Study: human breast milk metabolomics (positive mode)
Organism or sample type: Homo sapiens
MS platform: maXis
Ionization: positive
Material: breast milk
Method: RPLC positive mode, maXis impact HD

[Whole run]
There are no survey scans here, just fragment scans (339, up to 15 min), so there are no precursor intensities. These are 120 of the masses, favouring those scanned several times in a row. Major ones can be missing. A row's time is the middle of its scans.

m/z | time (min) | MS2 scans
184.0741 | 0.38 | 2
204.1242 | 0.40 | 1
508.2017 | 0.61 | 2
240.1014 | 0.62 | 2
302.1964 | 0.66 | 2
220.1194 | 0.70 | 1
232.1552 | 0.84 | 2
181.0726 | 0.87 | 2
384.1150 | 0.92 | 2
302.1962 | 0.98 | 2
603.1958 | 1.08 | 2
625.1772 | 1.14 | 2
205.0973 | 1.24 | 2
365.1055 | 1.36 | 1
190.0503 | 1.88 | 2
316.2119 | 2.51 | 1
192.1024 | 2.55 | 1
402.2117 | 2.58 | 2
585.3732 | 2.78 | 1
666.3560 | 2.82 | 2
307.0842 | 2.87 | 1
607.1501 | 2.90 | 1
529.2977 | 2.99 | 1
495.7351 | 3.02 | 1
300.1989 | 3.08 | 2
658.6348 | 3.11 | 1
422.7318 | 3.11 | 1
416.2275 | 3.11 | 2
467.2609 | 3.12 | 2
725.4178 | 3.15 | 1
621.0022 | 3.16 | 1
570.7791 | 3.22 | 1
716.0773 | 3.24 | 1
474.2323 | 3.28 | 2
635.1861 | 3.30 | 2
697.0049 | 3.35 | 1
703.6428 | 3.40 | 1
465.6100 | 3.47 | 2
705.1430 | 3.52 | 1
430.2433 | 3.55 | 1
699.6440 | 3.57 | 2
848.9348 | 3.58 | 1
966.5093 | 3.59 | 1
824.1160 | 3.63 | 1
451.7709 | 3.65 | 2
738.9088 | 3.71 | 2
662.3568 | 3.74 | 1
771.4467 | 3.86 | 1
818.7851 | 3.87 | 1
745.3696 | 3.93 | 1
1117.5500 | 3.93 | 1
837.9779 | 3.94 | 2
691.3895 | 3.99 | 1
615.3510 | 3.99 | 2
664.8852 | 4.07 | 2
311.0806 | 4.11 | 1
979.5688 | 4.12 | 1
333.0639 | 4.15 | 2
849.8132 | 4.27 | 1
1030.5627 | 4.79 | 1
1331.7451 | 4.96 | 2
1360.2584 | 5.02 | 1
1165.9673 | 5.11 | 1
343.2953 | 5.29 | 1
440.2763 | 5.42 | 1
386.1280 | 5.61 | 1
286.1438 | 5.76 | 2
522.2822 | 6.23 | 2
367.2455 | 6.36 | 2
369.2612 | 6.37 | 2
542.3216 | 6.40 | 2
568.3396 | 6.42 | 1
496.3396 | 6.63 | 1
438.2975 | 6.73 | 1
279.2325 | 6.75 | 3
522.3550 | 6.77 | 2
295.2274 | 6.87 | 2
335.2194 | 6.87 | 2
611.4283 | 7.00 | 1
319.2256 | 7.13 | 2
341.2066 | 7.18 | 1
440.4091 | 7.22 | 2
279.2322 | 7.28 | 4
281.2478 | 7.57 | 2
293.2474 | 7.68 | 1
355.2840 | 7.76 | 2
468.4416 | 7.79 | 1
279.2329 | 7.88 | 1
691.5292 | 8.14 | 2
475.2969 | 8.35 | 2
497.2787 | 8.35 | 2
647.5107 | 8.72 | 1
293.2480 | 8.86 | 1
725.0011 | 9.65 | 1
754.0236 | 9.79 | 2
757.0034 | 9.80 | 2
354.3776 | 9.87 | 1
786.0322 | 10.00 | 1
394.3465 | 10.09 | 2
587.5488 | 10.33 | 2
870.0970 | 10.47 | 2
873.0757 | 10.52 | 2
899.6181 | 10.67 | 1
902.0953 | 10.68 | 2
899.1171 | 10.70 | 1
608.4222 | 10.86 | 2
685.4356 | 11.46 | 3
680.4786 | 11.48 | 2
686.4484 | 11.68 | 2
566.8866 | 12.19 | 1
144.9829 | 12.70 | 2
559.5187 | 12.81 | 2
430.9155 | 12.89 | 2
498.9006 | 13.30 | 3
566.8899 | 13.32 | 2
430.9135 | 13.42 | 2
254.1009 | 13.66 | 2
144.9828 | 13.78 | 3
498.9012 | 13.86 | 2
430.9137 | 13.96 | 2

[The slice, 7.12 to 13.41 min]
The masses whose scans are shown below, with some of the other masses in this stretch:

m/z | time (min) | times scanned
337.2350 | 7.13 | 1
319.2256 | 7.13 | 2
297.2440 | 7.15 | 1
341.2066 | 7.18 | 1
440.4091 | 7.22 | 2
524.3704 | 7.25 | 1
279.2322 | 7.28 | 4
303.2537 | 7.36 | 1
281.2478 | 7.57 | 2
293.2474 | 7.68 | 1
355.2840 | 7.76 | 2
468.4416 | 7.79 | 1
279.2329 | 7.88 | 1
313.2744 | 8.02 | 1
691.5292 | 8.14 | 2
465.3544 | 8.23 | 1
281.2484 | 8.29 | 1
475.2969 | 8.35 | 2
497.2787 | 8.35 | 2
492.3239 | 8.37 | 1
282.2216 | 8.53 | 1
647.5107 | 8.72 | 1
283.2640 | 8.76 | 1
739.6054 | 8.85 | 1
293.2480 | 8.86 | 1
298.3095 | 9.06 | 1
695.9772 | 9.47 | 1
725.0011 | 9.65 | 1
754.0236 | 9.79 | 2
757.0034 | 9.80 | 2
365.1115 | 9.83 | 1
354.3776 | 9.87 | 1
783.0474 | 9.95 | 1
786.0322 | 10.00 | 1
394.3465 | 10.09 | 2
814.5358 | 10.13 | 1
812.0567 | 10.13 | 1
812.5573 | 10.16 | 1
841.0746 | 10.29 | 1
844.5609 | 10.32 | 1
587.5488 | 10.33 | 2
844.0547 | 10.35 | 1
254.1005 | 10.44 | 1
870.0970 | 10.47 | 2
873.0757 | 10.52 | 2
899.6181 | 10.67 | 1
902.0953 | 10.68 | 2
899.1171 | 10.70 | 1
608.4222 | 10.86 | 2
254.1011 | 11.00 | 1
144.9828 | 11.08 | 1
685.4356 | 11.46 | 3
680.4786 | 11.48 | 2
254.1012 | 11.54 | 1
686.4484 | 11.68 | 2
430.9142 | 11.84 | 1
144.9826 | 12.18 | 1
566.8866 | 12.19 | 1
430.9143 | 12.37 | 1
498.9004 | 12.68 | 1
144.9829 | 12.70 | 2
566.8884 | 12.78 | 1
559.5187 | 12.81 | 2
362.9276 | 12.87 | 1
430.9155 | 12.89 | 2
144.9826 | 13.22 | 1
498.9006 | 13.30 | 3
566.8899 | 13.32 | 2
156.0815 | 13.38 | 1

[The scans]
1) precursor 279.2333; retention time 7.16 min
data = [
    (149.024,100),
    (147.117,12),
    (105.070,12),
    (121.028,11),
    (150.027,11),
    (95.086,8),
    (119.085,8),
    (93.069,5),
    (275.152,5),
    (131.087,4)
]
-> Best ion formula, uncertain: C18H31O2+. This scan alone may not settle the call. Some main peaks are unassigned, so the spectrum may be mixed.

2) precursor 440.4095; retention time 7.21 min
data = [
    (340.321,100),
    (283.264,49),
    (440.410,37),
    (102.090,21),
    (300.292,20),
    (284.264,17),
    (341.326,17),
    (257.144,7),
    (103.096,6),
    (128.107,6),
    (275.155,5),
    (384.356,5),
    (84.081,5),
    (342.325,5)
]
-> C27H54NO3+; most likely C27H53NO3 as [M+H]+. No structure assigned.
Assigned peaks: 440.410 C27H54NO3+ (precursor) | 340.321 C21H42NO2+ | 300.292 C18H38NO2+ | 283.264 C18H35O2+ | 128.107 C7H14NO+ | 102.090 C5H12NO+ | 84.081 C5H10N+
Possible structures for C27H53NO3 [M+H]+ (probability): CCCCCCCCCCCCCCCC(=O)OCCN1C(C)(C)CC(O)CC1(C)C (in silico) (0.20) | not listed (0.80)

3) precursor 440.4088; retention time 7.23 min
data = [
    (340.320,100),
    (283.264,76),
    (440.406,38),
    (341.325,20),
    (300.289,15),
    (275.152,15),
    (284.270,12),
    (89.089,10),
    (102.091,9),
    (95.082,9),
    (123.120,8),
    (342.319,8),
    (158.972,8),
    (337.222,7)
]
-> C27H54NO3+; most likely C27H53NO3 as [M+H]+. No structure assigned. This scan alone may not settle the call.
Assigned peaks: 440.406 C27H54NO3+ (precursor) | 342.319 C24H40N+ | 340.320 C21H42NO2+ | 300.289 C18H38NO2+ | 283.264 C18H35O2+ | 102.091 C5H12NO+
Possible structures for C27H53NO3 [M+H]+ (probability): CCCCCCCCCCCCCCCC(=O)OCCN1C(C)(C)CC(O)CC1(C)C (in silico) (0.18) | not listed (0.82)

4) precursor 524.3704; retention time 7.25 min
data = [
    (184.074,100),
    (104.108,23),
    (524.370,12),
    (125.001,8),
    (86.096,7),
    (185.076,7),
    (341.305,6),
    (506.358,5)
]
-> LPC 18:0, C26H54NO7P, [M+H]+; lysophosphatidylcholine by its class-specific fragments.
Assigned peaks: 524.370 C26H55NO7P+ (precursor) | 506.358 C26H53NO6P+ (loss of H2O) | 341.305 C21H41O3+ | 184.074 C5H15NO4P+ | 125.001 C2H6O4P+ | 104.108 C5H14NO+ | 86.096 C5H12N+

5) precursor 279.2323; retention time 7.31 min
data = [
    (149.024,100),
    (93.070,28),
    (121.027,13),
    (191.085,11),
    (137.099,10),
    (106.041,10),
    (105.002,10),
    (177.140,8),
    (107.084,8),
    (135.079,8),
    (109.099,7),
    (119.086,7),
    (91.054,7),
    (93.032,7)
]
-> Best ion formula, uncertain: C18H31O2+. Some main peaks are unassigned, so the spectrum may be mixed.

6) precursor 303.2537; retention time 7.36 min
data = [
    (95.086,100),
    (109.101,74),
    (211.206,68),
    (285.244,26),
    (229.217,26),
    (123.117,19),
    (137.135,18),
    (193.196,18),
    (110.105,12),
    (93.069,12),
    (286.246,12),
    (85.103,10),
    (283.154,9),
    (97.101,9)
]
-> C17H35O4+; most likely C17H34O4 as [M+H]+. No structure assigned. Class: Glycerolipids.
Assigned peaks: 285.244 C17H33O3+ (loss of H2O) | 229.217 C14H29O2+ (loss of C3H6O2) | 211.206 C14H27O+ (loss of C3H8O3) | 193.196 C14H25+ | 123.117 C9H15+ | 109.101 C8H13+ | 97.101 C7H13+ | 95.086 C7H11+ | 93.069 C7H9+ | 85.103 C6H13+

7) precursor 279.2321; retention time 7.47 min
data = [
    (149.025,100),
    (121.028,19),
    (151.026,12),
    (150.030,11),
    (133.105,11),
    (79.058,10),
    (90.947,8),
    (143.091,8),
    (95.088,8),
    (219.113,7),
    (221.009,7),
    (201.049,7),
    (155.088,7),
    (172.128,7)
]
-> Ion formula C18H31O2+; adduct and structure open. This scan alone may not settle the call. Some main peaks are unassigned, so the spectrum may be mixed.

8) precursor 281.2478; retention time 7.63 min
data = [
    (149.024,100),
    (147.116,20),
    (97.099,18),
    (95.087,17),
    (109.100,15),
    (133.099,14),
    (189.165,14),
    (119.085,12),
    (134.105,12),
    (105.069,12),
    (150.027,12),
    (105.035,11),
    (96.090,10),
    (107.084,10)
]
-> Best ion formula, uncertain: C18H33O2+. Some main peaks are unassigned, so the spectrum may be mixed.

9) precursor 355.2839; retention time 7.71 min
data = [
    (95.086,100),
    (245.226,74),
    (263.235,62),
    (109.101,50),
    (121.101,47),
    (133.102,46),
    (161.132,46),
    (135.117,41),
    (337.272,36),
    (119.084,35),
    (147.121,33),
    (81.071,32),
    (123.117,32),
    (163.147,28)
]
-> C21H39O4+; most likely C21H38O4 as [M+H]+. No structure assigned. Class: Fatty Acyls.
Assigned peaks: 337.272 C21H37O3+ (loss of H2O) | 263.235 C18H31O+ (loss of C3H8O3) | 245.226 C18H29+ | 163.147 C12H19+ | 161.132 C12H17+ | 135.117 C10H15+ | 133.102 C10H13+ | 123.117 C9H15+ | 121.101 C9H13+ | 109.101 C8H13+ | 95.086 C7H11+ | 81.071 C6H9+

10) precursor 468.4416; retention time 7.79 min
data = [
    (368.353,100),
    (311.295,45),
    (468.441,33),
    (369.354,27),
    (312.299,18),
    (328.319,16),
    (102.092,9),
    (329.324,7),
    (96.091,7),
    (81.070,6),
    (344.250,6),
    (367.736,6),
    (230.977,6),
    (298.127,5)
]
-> Tentatively CCCCCCCCCCCCCCCCCC(=O)OCCN1C(C)(C)CC(O)CC1(C)C or a related isomer (C29H57NO3, [M+H]+). Class: Fatty Acyls.
Assigned peaks: 468.441 C29H58NO3+ (precursor) | 368.353 C23H46NO2+ | 328.319 C20H42NO2+ | 311.295 C20H39O2+ | 102.092 C5H12NO+ | 81.070 C6H9+

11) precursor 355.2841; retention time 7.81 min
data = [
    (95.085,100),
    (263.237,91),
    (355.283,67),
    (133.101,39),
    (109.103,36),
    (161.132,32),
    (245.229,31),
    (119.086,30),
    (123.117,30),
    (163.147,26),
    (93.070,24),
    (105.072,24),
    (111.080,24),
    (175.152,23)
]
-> C21H39O4+; most likely C21H38O4 as [M+H]+. No structure assigned. Class: Fatty Acyls.
Assigned peaks: 355.283 C21H39O4+ (precursor) | 263.237 C18H31O+ (loss of C3H8O3) | 245.229 C18H29+ | 161.132 C12H17+ | 133.101 C10H13+ | 123.117 C9H15+ | 119.086 C9H11+ | 111.080 C7H11O+ | 95.085 C7H11+ | 93.070 C7H9+

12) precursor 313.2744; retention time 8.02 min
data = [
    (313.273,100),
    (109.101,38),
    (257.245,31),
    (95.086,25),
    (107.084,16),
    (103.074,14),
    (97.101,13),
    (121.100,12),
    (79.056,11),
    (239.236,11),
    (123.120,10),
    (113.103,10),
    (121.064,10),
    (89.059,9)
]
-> Best ion formula, uncertain: C19H37O3+.

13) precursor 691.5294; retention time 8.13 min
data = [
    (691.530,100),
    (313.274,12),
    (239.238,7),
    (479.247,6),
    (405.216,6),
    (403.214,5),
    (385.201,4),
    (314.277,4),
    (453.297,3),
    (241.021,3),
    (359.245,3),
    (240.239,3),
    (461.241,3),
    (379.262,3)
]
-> Best ion formula, uncertain: C38H76O8P+.

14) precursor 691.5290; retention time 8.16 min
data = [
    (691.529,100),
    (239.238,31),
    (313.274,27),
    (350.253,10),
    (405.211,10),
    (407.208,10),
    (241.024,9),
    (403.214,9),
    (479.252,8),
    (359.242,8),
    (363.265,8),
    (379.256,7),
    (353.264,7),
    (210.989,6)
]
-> Best ion formula, uncertain: C38H76O8P+.

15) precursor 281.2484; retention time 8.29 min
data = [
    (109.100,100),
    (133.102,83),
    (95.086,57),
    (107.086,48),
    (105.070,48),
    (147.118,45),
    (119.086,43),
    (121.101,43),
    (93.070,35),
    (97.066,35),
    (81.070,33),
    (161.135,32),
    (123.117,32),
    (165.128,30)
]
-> Ion formula C18H33O2+; adduct and structure open. Class: Fatty Acyls.
Assigned peaks: 165.128 C11H17O+ | 147.118 C11H15+ | 133.102 C10H13+ | 123.117 C9H15+ | 121.101 C9H13+ | 119.086 C9H11+ | 109.100 C8H13+ | 107.086 C8H11+ | 105.070 C8H9+ | 97.066 C6H9O+ | 95.086 C7H11+ | 93.070 C7H9+ | 81.070 C6H9+

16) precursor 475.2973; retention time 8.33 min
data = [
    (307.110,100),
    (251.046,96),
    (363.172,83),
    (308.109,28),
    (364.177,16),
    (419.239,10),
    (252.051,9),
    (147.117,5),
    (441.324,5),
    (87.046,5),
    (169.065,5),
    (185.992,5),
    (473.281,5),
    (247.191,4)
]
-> C28H44O4P+; most likely C28H43O4P as [M+H]+. No structure assigned. Class: Organic phosphoric acids and derivatives.
Assigned peaks: 419.239 C24H36O4P+ (loss of C4H8) | 363.172 C20H28O4P+ | 307.110 C16H20O4P+ | 251.046 C12H12O4P+ | 147.117 C11H15+

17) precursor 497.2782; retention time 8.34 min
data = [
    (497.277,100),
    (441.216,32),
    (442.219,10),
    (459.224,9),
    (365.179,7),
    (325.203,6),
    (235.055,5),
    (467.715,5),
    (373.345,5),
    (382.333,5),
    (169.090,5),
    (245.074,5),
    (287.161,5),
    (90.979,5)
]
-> Elutes with scan 16, and together they fit one molecule, C28H43O4P, as [M+H]+ there and [M+Na]+ here. That would make the ion C28H43NaO4P+.

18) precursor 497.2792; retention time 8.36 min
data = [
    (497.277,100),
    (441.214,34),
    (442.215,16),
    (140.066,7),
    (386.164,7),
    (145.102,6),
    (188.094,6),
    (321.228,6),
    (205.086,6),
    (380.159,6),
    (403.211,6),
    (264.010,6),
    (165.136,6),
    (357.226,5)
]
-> Elutes with scan 16, and together they fit one molecule, C28H43O4P, as [M+H]+ there and [M+Na]+ here. The ion is then C28H43NaO4P+.

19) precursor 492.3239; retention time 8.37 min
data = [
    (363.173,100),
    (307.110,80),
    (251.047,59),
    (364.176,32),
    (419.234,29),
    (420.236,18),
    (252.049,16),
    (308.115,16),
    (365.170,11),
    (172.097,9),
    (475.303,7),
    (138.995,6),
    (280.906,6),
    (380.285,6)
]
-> Comes out with scan 16, and the two masses fit one molecule, C28H43O4P, as [M+H]+ there and [M+NH4]+ here. Tentatively bis(2,4-ditert-butylphenyl) hydrogen phosphate, CC(C)(C)c1ccc(OP(=O)(O)Oc2ccc(C(C)(C)C)cc2C(C)(C)C)c(C(C)(C)C)c1 (C28H43O4P, [M+NH4]+). Class: Organic phosphoric acids and derivatives.
Assigned peaks: 475.303 C28H44O4P+ (loss of NH3) | 419.234 C24H36O4P+ (loss of C4H11N) | 363.173 C20H28O4P+ | 307.110 C16H20O4P+
Possible structures for C28H43O4P [M+NH4]+ (probability): bis(2,4-ditert-butylphenyl) hydrogen phosphate, CC(C)(C)c1ccc(OP(=O)(O)Oc2ccc(C(C)(C)C)cc2C(C)(C)C)c(C(C)(C)C)c1 (0.60) | bis(2,6-ditert-butylphenyl) hydrogen phosphate, CC(C)(C)c1cccc(C(C)(C)C)c1OP(=O)(O)Oc1c(C(C)(C)C)cccc1C(C)(C)C (0.04) | bis(3,5-ditert-butylphenyl) hydrogen phosphate, CC(C)(C)c1cc(OP(=O)(O)Oc2cc(C(C)(C)C)cc(C(C)(C)C)c2)cc(C(C)(C)C)c1 (0.03) | not listed (0.33)

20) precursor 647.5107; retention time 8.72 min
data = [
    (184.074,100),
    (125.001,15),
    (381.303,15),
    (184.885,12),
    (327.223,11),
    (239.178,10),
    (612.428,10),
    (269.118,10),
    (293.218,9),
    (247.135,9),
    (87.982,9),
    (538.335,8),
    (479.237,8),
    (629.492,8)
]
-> Lipid: SM 30:1;O2 (C35H71N2O6P, [M+H]+).
Assigned peaks: 184.074 C5H15NO4P+ | 125.001 C2H6O4P+

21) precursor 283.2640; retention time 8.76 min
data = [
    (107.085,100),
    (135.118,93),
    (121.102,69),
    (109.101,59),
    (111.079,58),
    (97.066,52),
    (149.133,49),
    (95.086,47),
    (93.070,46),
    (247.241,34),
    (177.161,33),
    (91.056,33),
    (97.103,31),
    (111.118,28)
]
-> C18H35O2+; most likely C18H34O2 as [M+H]+. No structure assigned. This scan alone may not settle the call.
Assigned peaks: 247.241 C18H31+ (loss of 2 H2O) | 149.133 C11H17+ | 135.118 C10H15+ | 121.102 C9H13+ | 111.118 C8H15+ | 109.101 C8H13+ | 107.085 C8H11+ | 97.103 C7H13+ | 97.066 C6H9O+ | 95.086 C7H11+ | 93.070 C7H9+ | 91.056 C7H7+

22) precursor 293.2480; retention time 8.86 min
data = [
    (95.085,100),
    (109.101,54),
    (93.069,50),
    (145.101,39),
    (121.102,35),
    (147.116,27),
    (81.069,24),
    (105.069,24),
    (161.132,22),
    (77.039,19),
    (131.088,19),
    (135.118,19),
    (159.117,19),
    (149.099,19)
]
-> C19H33O2+; most likely C19H32O2 as [M+H]+. No structure assigned.
Assigned peaks: 161.132 C12H17+ | 159.117 C12H15+ | 147.116 C11H15+ | 145.101 C11H13+ | 135.118 C10H15+ | 121.102 C9H13+ | 109.101 C8H13+ | 105.069 C8H9+ | 95.085 C7H11+ | 93.069 C7H9+ | 81.069 C6H9+ | 77.039 C6H5+

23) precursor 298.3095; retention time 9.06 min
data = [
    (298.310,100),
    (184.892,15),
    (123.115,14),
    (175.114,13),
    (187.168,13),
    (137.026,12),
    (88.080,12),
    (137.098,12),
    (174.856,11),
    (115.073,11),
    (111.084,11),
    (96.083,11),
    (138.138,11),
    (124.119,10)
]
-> Best ion formula, uncertain: C19H40NO+. This scan alone may not settle the call. Some main peaks are unassigned, so the spectrum may be mixed.

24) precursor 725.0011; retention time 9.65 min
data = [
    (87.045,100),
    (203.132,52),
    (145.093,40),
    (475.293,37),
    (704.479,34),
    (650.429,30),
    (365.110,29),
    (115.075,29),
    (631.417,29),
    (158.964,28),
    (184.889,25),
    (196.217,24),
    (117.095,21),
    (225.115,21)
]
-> Small ions: 87.045 C4H7O2+. Formula: undetermined. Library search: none.

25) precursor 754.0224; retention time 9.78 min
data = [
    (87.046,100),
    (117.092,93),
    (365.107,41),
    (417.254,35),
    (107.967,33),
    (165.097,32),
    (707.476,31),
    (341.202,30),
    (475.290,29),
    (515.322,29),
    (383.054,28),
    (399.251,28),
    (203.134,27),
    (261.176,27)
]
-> Small ions: 117.092 C6H13O2+, 87.046 C4H7O2+. Formula: undetermined. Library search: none.

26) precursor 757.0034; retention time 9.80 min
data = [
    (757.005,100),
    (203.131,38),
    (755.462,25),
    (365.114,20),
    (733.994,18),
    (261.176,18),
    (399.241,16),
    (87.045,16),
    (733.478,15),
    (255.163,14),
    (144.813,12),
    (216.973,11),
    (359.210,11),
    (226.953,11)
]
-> Small ions: 87.045 C4H7O2+. Formula: undetermined. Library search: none.

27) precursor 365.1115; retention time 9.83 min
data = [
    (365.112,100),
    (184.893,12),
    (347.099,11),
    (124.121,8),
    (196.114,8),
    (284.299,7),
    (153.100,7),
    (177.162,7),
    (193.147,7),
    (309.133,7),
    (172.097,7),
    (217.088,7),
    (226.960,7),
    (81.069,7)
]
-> Mass differences fit H2O to 347.099. Formula: undetermined. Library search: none.

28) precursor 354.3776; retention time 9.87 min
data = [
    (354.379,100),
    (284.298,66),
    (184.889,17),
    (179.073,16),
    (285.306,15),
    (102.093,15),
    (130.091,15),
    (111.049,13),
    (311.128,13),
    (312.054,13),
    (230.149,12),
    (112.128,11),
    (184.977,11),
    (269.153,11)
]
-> Small ions: 102.093 C5H12NO+. Formula: undetermined. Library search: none.

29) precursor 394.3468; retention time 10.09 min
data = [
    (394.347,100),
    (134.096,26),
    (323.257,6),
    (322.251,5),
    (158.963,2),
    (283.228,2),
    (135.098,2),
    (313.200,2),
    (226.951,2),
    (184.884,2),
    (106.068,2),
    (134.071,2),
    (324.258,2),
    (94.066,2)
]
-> Tentatively DODPA, CC(C)(C)CC(C)(C)c1ccc(Nc2ccc(C(C)(C)CC(C)(C)C)cc2)cc1 (C28H43N, [M+H]+). Class: Benzene and substituted derivatives.
Assigned peaks: 394.347 C28H44N+ (precursor) | 322.251 C23H32N+ (loss of C5H12) | 134.096 C9H12N+ | 94.066 C6H8N+
Possible structures for C28H43N [M+H]+ (probability): DODPA, CC(C)(C)CC(C)(C)c1ccc(Nc2ccc(C(C)(C)CC(C)(C)C)cc2)cc1 (0.53) | CCC(C)CC(C)(C)c1ccc(Nc2ccc(C(C)(C)CC(C)(C)C)cc2)cc1 (0.07) | not listed (0.40)

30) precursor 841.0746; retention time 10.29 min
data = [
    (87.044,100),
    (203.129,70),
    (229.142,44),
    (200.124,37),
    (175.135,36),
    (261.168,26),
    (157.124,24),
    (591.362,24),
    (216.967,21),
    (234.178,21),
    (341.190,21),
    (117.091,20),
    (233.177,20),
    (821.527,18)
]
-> Small ions: 157.124 C9H17O2+, 87.044 C4H7O2+. Formula: undetermined. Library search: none.

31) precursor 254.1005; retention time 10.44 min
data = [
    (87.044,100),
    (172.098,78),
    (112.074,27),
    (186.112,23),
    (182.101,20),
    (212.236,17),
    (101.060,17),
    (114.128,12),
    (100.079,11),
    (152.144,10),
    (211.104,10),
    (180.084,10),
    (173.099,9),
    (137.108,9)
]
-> Best ion formula, uncertain: C10H17NNaO5+.
Assigned peaks: 172.098 C8H14NO3+ (loss of C2H3NaO2) | 114.128 C7H16N+ | 101.060 C5H9O2+ | 87.044 C4H7O2+
Possible structures for C10H17NO5 [M+Na]+ (probability): 2-[acetyl(2-acetyloxyethyl)amino]ethyl acetate, CC(=O)OCCN(CCOC(C)=O)C(C)=O (0.40) | not listed (0.60)

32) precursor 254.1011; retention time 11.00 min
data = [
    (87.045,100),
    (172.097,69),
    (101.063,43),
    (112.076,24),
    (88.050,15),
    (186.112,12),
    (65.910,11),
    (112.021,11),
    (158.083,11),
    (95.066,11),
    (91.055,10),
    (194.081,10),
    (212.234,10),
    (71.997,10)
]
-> C10H17NNaO5+; most likely C10H17NO5 as [M+Na]+. No structure assigned. Class: Carboxylic acids and derivatives. This scan alone may not settle the call.
Assigned peaks: 194.081 C10H12NO3+ | 172.097 C8H14NO3+ (loss of C2H3NaO2) | 158.083 C7H12NO3+ (loss of C3H5NaO2) | 112.076 C6H10NO+ | 91.055 C7H7+ | 87.045 C4H7O2+
Possible structures for C10H17NO5 [M+Na]+ (probability): 2-[acetyl(2-acetyloxyethyl)amino]ethyl acetate, CC(=O)OCCN(CCOC(C)=O)C(C)=O (0.37) | not listed (0.63)

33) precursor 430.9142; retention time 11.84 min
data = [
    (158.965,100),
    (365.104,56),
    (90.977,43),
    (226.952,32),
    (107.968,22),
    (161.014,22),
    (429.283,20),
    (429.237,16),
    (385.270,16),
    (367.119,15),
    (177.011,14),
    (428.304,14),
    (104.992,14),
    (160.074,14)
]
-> Formula: undetermined. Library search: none.

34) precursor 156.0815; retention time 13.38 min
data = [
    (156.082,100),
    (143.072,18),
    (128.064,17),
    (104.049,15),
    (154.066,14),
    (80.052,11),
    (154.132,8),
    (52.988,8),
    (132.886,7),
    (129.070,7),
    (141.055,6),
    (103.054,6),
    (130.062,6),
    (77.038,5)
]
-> C11H10N+; most likely C11H9N as [M+H]+. No structure assigned. Class: Pyridines and derivatives.
Assigned peaks: 156.082 C11H10N+ (precursor) | 104.049 C7H6N+ (loss of C4H4) | 103.054 C8H7+ (loss of C3H3N) | 77.038 C6H5+ (loss of C5H5N)
Possible structures for C11H9N [M+H]+ (probability): 4-phenylpyridine, c1ccc(-c2ccncc2)cc1 (0.32) | not listed (0.68)

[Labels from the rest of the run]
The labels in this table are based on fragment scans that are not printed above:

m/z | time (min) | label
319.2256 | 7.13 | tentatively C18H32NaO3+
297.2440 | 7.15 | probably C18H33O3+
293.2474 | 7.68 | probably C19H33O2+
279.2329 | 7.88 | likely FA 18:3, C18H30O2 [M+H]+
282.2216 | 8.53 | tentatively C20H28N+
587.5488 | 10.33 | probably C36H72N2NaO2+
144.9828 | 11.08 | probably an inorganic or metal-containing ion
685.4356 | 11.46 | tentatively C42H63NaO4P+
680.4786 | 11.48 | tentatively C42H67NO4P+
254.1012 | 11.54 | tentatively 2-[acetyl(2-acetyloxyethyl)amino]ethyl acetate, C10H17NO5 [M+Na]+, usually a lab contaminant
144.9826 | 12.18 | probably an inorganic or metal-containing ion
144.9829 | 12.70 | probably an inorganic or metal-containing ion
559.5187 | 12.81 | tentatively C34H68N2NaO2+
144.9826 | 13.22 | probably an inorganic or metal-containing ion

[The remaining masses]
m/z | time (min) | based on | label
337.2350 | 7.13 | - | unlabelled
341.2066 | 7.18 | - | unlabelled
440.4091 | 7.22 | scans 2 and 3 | probably C27H53NO3 [M+H]+
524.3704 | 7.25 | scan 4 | LPC 18:0, C26H54NO7P [M+H]+
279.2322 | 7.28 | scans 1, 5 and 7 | tentatively C18H31O2+ (the spectrum may be mixed)
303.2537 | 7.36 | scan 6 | probably C17H34O4 [M+H]+
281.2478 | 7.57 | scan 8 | tentatively C18H33O2+ (the spectrum may be mixed)
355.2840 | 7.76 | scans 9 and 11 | probably C21H38O4 [M+H]+
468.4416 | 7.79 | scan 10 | tentatively CCCCCCCCCCCCCCCCCC(=O)OCCN1C(C)(C)CC(O)CC1(C)C or an isomer, C29H57NO3 [M+H]+, usually a lab contaminant
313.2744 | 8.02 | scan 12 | tentatively C19H37O3+
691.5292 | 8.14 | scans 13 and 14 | tentatively C38H76O8P+
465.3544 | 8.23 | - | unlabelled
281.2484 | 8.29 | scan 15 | C18H33O2+
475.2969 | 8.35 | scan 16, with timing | probably [M+H]+ of the molecule that gives 492.3239 (C28H43O4P), usually a lab contaminant
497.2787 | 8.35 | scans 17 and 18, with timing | probably [M+Na]+ of the molecule that gives 492.3239 (C28H43O4P), usually a lab contaminant
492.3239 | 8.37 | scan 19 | tentatively bis(2,4-ditert-butylphenyl) hydrogen phosphate, C28H43O4P [M+NH4]+, usually a lab contaminant
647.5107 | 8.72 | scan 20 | SM 30:1;O2, C35H71N2O6P [M+H]+
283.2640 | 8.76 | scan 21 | probably C18H34O2 [M+H]+
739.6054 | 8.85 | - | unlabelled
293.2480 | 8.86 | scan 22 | probably C19H32O2 [M+H]+
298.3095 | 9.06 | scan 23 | tentatively C19H40NO+ (the spectrum may be mixed)
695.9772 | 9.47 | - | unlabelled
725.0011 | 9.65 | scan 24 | unlabelled
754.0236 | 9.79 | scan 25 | unlabelled
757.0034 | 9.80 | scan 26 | unlabelled
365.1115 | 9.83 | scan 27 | unlabelled
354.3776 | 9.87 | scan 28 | unlabelled
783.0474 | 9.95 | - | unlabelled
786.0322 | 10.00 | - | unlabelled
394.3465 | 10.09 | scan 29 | tentatively DODPA, C28H43N [M+H]+, usually a lab contaminant
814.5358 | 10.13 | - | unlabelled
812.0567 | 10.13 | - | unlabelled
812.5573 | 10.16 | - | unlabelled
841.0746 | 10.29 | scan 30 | unlabelled
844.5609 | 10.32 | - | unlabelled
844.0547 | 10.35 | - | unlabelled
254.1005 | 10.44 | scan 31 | tentatively C10H17NNaO5+
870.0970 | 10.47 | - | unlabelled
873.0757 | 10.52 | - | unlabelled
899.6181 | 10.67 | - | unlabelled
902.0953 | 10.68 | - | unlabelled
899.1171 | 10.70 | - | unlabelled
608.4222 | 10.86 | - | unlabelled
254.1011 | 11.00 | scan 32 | probably C10H17NO5 [M+Na]+
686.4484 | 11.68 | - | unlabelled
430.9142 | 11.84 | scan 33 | unlabelled
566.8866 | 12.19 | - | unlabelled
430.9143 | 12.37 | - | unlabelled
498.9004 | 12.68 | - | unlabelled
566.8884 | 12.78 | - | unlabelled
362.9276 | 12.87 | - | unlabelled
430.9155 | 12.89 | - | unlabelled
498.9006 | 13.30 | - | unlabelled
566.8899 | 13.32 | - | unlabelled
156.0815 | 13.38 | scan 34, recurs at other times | probably C11H9N [M+H]+ (perhaps background, or a peak's tail)

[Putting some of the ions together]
- At 8.37 min, 3 masses probably come from one molecule, tentatively bis(2,4-ditert-butylphenyl) hydrogen phosphate (C28H43O4P), usually a lab contaminant: 492.3239 [M+NH4]+, 475.2969 [M+H]+ and 497.2787 [M+Na]+.